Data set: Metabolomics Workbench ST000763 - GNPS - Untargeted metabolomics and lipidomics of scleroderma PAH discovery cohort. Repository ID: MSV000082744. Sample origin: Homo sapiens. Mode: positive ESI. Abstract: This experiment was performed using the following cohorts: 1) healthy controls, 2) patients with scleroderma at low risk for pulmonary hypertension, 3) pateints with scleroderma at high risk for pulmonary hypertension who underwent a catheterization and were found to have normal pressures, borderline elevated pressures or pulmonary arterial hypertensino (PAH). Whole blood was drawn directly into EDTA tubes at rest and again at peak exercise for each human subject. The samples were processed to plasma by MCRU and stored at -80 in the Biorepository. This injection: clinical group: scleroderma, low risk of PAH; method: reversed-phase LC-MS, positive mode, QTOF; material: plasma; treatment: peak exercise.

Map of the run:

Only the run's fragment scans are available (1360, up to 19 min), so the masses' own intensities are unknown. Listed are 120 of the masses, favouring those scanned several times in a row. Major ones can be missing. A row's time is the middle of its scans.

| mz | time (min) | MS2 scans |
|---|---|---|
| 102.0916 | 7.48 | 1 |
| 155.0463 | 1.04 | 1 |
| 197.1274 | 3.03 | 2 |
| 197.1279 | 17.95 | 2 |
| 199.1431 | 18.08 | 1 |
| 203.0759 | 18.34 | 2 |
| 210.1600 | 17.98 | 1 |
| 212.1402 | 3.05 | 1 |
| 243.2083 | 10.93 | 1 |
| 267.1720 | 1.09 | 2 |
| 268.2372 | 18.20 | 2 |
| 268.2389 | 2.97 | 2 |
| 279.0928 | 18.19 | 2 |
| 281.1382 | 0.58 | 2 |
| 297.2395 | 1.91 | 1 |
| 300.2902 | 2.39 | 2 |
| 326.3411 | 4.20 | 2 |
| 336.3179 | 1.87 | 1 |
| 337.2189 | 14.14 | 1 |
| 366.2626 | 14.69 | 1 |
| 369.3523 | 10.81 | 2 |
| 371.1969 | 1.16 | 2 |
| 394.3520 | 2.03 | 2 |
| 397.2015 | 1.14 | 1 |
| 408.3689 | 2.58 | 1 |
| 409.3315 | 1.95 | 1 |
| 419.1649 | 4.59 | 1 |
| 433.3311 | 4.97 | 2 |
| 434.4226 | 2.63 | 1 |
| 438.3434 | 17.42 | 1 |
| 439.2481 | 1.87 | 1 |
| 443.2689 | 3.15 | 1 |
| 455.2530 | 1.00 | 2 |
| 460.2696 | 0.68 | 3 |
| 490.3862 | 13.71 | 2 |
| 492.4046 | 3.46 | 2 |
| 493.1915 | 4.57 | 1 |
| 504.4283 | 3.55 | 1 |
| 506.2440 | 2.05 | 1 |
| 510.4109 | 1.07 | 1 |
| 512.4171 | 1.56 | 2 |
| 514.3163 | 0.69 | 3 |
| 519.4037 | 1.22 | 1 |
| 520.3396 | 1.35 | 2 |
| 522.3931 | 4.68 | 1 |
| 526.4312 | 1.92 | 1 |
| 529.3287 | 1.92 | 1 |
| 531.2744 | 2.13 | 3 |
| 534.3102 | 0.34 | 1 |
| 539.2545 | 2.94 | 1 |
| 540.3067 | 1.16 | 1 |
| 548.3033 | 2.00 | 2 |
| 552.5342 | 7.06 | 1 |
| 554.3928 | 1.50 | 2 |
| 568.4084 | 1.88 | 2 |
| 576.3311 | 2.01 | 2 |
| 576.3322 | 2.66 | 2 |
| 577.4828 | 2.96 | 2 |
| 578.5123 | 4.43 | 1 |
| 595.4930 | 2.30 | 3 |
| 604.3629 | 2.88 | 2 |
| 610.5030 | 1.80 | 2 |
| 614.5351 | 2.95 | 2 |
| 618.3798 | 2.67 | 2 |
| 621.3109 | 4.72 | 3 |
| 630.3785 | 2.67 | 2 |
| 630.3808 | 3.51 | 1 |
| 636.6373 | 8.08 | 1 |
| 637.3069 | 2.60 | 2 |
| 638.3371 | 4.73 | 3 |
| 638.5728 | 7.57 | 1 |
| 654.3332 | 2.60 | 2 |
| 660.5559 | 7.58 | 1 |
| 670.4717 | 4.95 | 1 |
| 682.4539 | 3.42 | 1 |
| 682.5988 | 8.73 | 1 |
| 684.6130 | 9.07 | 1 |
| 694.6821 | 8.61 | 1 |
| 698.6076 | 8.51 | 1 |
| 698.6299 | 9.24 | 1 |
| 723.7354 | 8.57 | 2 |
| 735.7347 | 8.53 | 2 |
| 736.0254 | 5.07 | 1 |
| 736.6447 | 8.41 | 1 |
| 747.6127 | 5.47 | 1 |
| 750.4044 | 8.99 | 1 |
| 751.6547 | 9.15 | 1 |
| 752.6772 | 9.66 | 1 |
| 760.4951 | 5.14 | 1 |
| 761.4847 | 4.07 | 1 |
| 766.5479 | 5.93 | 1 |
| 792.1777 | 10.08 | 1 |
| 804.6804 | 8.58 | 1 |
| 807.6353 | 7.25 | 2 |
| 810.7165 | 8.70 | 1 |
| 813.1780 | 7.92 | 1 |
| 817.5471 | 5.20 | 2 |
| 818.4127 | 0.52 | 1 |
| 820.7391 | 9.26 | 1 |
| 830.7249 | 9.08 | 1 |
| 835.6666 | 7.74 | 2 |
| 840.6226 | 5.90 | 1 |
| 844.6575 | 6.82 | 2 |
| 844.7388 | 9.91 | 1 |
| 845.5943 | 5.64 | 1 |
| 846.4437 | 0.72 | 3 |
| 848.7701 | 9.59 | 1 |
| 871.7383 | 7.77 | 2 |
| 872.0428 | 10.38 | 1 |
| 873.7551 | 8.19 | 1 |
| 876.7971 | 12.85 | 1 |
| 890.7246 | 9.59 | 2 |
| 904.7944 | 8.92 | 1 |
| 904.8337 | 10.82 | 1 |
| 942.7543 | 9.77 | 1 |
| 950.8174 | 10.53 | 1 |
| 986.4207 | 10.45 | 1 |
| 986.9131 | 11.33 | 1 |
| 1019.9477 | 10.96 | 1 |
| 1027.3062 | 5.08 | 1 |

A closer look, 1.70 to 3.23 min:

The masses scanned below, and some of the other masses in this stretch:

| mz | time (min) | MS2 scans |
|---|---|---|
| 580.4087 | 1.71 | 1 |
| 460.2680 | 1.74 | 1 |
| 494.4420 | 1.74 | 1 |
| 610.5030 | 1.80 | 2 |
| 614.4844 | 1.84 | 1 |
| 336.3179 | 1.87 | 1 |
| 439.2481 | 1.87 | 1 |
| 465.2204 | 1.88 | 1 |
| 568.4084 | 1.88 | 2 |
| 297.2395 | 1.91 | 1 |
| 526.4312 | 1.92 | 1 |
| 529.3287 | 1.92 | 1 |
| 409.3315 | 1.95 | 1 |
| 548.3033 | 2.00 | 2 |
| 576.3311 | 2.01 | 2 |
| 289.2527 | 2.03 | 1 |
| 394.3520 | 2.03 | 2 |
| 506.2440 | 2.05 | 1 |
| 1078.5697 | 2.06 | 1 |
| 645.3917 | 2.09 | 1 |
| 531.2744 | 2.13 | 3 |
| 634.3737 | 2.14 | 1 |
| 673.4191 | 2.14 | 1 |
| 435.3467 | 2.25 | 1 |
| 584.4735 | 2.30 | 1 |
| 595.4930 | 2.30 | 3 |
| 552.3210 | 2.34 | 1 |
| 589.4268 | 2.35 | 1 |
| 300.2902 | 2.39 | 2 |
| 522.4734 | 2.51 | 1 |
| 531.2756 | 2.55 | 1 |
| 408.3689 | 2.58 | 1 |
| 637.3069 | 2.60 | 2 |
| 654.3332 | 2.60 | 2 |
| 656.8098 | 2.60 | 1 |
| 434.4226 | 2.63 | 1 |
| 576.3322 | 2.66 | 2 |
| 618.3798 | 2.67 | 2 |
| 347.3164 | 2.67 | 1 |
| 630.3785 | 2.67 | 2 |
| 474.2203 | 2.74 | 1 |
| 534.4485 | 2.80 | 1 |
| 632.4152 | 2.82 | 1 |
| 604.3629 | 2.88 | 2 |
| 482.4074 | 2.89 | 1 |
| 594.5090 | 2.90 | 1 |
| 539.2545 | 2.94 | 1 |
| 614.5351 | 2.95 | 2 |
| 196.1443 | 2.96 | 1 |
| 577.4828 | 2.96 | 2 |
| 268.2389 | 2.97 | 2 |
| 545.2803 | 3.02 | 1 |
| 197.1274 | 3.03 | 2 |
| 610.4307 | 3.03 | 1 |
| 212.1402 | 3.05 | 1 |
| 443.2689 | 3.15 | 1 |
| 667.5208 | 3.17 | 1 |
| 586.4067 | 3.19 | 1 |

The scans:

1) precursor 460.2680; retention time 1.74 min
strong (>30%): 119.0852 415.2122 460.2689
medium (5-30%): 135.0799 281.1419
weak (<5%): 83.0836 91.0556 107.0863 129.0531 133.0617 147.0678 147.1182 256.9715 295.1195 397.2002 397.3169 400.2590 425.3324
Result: Tentative composition C26H38NO6+.
Peak assignments: 107.0863 = C8H11+; 119.0852 = C9H11+; 135.0799 = C9H11O+; 397.2002 = C24H29O5+; 415.2122 = C24H31O6+ loss of C2H7N; 460.2689 = precursor

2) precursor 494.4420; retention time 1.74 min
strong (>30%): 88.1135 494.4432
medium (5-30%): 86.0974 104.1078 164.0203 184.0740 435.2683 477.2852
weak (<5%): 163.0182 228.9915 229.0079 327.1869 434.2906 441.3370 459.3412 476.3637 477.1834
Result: Fragments with one fitting formula: 104.1078 C5H14NO+, 86.0974 C5H12N+. Formula: undetermined. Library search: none.

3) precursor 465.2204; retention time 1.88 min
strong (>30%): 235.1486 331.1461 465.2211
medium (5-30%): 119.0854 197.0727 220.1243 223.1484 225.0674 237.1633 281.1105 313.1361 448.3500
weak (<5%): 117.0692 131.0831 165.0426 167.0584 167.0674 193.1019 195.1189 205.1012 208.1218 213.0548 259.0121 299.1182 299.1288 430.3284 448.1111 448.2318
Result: Fragments with one fitting formula: 119.0854 C9H11+. Ranked ion formulas (unconfirmed): C28H34O4P+, score 0.29. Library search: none.

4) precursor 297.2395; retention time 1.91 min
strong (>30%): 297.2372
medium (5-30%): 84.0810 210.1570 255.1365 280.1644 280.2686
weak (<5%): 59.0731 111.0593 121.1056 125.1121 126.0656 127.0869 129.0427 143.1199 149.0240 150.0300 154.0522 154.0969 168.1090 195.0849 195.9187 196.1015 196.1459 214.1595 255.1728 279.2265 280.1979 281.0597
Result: Fragments with one fitting formula: 154.0969 C7H12N3O+, 126.0656 C5H8N3O+, 84.0810 C5H10N+. Formula: undetermined. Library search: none.

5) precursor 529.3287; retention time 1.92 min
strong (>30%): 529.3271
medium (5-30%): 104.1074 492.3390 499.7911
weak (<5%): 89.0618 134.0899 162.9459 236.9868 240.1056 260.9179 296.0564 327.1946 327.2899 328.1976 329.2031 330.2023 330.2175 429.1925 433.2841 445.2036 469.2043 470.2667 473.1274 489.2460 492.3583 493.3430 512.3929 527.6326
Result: Fragments with one fitting formula: 104.1074 C5H14NO+. Formula: undetermined. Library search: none.

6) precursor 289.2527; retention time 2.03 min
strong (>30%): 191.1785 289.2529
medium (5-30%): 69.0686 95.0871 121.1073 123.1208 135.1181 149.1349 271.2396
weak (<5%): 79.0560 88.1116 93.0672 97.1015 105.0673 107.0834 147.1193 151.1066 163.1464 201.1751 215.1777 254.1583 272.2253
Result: The ion is C20H33O+. A better scan would help confirm this.

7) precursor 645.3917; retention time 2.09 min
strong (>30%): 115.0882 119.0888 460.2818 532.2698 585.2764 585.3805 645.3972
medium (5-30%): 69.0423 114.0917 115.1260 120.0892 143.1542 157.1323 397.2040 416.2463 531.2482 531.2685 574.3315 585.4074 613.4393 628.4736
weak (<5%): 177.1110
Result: Fragments with one fitting formula: 143.1542 C8H19N2+, 114.0917 C6H12NO+. Formula: undetermined. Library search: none.

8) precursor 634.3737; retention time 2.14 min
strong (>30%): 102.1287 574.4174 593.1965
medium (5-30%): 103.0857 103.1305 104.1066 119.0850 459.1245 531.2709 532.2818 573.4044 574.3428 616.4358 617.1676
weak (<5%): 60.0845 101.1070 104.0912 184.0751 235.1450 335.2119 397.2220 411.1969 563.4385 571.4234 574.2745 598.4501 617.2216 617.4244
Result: Fragments with one fitting formula: 119.0850 C9H11+, 104.1066 C5H14NO+, 102.1287 C6H16N+. Formula: undetermined. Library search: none.

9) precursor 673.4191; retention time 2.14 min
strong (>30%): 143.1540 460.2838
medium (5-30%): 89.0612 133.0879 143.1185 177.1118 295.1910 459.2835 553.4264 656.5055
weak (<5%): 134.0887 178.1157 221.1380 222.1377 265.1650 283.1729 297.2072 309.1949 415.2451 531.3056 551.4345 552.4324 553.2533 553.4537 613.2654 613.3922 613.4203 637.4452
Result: Fragments with one fitting formula: 143.1540 C8H19N2+, 143.1185 C7H15N2O+. Formula: undetermined. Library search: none.

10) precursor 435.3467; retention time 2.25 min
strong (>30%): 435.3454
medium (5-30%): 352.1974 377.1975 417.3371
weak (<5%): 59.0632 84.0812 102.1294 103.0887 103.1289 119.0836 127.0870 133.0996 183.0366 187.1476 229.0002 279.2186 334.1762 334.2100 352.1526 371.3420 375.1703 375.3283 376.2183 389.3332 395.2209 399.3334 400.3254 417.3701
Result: Losses from the precursor: H2O to 417.3371. Fragments with one fitting formula: 127.0870 C6H11N2O+, 84.0812 C5H10N+. Formula: undetermined. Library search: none.

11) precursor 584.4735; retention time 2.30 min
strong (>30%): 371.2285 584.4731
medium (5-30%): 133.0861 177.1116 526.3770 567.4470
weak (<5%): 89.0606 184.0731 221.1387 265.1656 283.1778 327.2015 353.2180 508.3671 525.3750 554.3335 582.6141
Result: [M+NH4]+ of C30H62O9; a weak lead is CCCCCCCCCCCCCCOCCOCCOCCOCCOCCOCCOCCOCCO or something close to it.
Peak assignments: 89.0606 = C4H9O2+; 133.0861 = C6H13O3+; 177.1116 = C8H17O4+; 221.1387 = C10H21O5+; 327.2015 = C14H31O8+; 371.2285 = C16H35O9+; 567.4470 = C30H63O9+ loss of NH3; 584.4731 = precursor
Possible structures for C30H62O9 [M+NH4]+ (probability): CCCCCCCCCCCCCCOCCOCCOCCOCCOCCOCCOCCOCCO: 39%; CCCCCCCCCCCCC(C)OCCOCCOCCOCCOCCOCCOCCOCCO (in silico): 5%; something else: 56%

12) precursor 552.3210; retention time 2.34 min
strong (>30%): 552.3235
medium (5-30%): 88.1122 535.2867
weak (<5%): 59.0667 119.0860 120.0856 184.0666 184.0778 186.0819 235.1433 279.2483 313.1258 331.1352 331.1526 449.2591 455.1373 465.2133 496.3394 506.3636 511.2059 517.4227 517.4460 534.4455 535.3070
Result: Fragments with one fitting formula: 119.0860 C9H11+, 88.1122 C5H14N+. Formula: undetermined. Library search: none.

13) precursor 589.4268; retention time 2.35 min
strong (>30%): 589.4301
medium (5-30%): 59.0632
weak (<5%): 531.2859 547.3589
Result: Comes out with scan 11, and the two masses fit one molecule, C30H62O9, as [M+NH4]+ there and [M+Na]+ here. That would make the ion C30H62NaO9+.

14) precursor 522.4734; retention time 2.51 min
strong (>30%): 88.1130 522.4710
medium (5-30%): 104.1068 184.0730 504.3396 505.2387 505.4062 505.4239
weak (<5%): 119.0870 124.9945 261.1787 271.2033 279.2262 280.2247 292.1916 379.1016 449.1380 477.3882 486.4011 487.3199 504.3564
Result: Fragments with one fitting formula: 104.1068 C5H14NO+, 88.1130 C5H14N+. Formula: undetermined. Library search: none.

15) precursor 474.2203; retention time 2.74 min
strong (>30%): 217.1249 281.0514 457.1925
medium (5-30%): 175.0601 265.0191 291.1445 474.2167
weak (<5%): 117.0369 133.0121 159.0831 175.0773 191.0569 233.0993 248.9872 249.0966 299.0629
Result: Reads as siloxane background ion.

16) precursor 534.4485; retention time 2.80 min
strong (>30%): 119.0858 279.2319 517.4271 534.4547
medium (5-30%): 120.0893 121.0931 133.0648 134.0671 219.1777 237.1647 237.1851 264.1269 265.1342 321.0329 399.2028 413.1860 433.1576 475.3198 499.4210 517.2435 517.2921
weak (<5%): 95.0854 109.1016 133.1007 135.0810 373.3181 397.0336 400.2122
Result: Fragments with one fitting formula: 135.0810 C9H11O+, 133.1007 C10H13+, 119.0858 C9H11+, 95.0854 C7H11+. Formula: undetermined. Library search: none.

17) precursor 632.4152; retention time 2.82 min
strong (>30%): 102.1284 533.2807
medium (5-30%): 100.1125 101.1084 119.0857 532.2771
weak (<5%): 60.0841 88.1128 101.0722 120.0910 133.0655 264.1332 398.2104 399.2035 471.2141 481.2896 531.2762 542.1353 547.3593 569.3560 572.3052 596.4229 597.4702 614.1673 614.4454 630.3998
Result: Fragments with one fitting formula: 119.0857 C9H11+, 102.1284 C6H16N+, 100.1125 C6H14N+. Formula: undetermined. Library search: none.

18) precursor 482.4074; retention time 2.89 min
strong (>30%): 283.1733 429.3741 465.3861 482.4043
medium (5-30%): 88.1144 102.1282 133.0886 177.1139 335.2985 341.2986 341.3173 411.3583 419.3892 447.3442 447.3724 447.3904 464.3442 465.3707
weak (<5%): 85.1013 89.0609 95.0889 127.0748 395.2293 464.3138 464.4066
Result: Losses from the precursor: H2O + NH3 to 447.3724. Fragments with one fitting formula: 102.1282 C6H16N+, 85.1013 C6H13+. Formula: undetermined. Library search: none.

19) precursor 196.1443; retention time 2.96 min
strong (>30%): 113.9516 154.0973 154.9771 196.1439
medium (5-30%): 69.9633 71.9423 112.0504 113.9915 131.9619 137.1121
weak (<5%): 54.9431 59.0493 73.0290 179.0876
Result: Tentative composition C10H18N3O+. Another ion of the same compound would help confirm this. Much of the strong signal is not assigned to this ion.

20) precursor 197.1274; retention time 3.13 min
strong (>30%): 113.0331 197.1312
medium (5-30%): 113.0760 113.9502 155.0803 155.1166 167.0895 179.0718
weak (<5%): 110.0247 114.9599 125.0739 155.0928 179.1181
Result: Losses from the precursor: C2H2O to 155.1166, C3H6 to 155.0803. Fragments with one fitting formula: 155.0928 C6H11N4O+. Formula: undetermined. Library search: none.

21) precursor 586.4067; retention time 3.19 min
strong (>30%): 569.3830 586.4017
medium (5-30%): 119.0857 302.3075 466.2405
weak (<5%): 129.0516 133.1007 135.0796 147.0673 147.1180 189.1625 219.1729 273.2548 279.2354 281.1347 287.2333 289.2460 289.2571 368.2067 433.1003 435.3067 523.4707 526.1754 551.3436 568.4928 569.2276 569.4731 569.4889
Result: Losses from the precursor: NH3 to 569.3830. Fragments with one fitting formula: 119.0857 C9H11+. Formula: undetermined. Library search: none.

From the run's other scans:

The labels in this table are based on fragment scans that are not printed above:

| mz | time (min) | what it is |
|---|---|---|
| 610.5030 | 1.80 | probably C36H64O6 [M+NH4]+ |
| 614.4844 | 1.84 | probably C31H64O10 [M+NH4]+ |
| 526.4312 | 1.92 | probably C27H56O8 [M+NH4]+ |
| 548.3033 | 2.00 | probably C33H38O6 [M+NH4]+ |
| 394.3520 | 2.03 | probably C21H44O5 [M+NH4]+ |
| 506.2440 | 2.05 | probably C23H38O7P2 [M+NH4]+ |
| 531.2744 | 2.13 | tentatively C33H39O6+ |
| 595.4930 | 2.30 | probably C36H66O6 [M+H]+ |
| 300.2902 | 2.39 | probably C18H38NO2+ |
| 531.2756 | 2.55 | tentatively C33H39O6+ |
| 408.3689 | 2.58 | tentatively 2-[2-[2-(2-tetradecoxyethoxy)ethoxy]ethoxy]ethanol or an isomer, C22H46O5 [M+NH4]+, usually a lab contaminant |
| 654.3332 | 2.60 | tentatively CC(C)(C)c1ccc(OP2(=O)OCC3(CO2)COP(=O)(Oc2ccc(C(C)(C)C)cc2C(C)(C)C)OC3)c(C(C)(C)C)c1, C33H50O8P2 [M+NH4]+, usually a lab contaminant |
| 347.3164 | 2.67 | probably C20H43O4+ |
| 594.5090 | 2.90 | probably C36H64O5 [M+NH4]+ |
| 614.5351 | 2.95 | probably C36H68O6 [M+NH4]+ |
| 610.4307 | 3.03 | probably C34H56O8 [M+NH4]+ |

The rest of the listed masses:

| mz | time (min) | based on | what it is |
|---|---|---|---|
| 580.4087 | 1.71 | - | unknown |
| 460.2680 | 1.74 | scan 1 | tentatively C26H38NO6+ |
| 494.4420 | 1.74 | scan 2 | unknown |
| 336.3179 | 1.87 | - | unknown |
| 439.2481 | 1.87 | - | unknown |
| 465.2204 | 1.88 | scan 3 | unknown |
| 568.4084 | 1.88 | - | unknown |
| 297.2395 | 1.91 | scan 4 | unknown |
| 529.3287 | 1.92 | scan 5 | unknown |
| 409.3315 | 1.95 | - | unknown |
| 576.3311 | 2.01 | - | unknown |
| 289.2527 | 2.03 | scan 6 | probably C20H33O+ |
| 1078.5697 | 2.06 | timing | probably [2M+NH4]+ of the molecule that gives 548.3033 (C33H38O6) |
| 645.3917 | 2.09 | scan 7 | unknown |
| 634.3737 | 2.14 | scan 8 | unknown |
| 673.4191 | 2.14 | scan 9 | unknown |
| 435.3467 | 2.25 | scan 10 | unknown |
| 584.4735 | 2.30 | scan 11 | tentatively CCCCCCCCCCCCCCOCCOCCOCCOCCOCCOCCOCCOCCO or an isomer, C30H62O9 [M+NH4]+, usually a lab contaminant |
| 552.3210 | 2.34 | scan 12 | unknown |
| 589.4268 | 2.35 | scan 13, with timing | probably [M+Na]+ of the molecule that gives 584.4735 (tentatively CCCCCCCCCCCCCCOCCOCCOCCOCCOCCOCCOCCOCCO or an isomer), usually a lab contaminant |
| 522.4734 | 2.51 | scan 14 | unknown |
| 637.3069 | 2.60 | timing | probably [M+H]+ of the molecule that gives 654.3332 (C33H50O8P2), usually a lab contaminant |
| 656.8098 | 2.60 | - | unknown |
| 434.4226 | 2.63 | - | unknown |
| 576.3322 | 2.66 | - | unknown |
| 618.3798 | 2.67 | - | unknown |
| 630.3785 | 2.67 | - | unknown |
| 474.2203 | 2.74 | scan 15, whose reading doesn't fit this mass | unknown |
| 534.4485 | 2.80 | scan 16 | unknown |
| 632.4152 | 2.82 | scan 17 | unknown |
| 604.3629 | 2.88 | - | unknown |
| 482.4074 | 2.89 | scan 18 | unknown |
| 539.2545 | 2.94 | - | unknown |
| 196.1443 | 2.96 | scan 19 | tentatively C10H18N3O+ (the spectrum may be mixed) |
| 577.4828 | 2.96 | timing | probably [M+H]+ of the molecule that gives 594.5090 (C36H64O5) |
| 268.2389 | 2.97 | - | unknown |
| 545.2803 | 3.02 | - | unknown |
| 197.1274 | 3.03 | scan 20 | unknown |
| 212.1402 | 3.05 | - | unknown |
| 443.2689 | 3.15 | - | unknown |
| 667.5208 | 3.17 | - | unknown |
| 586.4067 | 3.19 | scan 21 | unknown |

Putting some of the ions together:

- At 2.00 min, 2 masses probably come from one molecule, C33H38O6: 548.3033 [M+NH4]+ and 1078.5697 [2M+NH4]+.
- At 2.30 min, 2 masses probably come from one molecule, tentatively CCCCCCCCCCCCCCOCCOCCOCCOCCOCCOCCOCCOCCO or an isomer (C30H62O9), usually a lab contaminant: 584.4735 [M+NH4]+ and 589.4268 [M+Na]+.
- At 2.60 min, 2 masses probably come from one molecule, tentatively CC(C)(C)c1ccc(OP2(=O)OCC3(CO2)COP(=O)(Oc2ccc(C(C)(C)C)cc2C(C)(C)C)OC3)c(C(C)(C)C)c1 (C33H50O8P2), usually a lab contaminant: 654.3332 [M+NH4]+ and 637.3069 [M+H]+.
- At 2.90 min, 2 masses probably come from one molecule, C36H64O5: 594.5090 [M+NH4]+ and 577.4828 [M+H]+.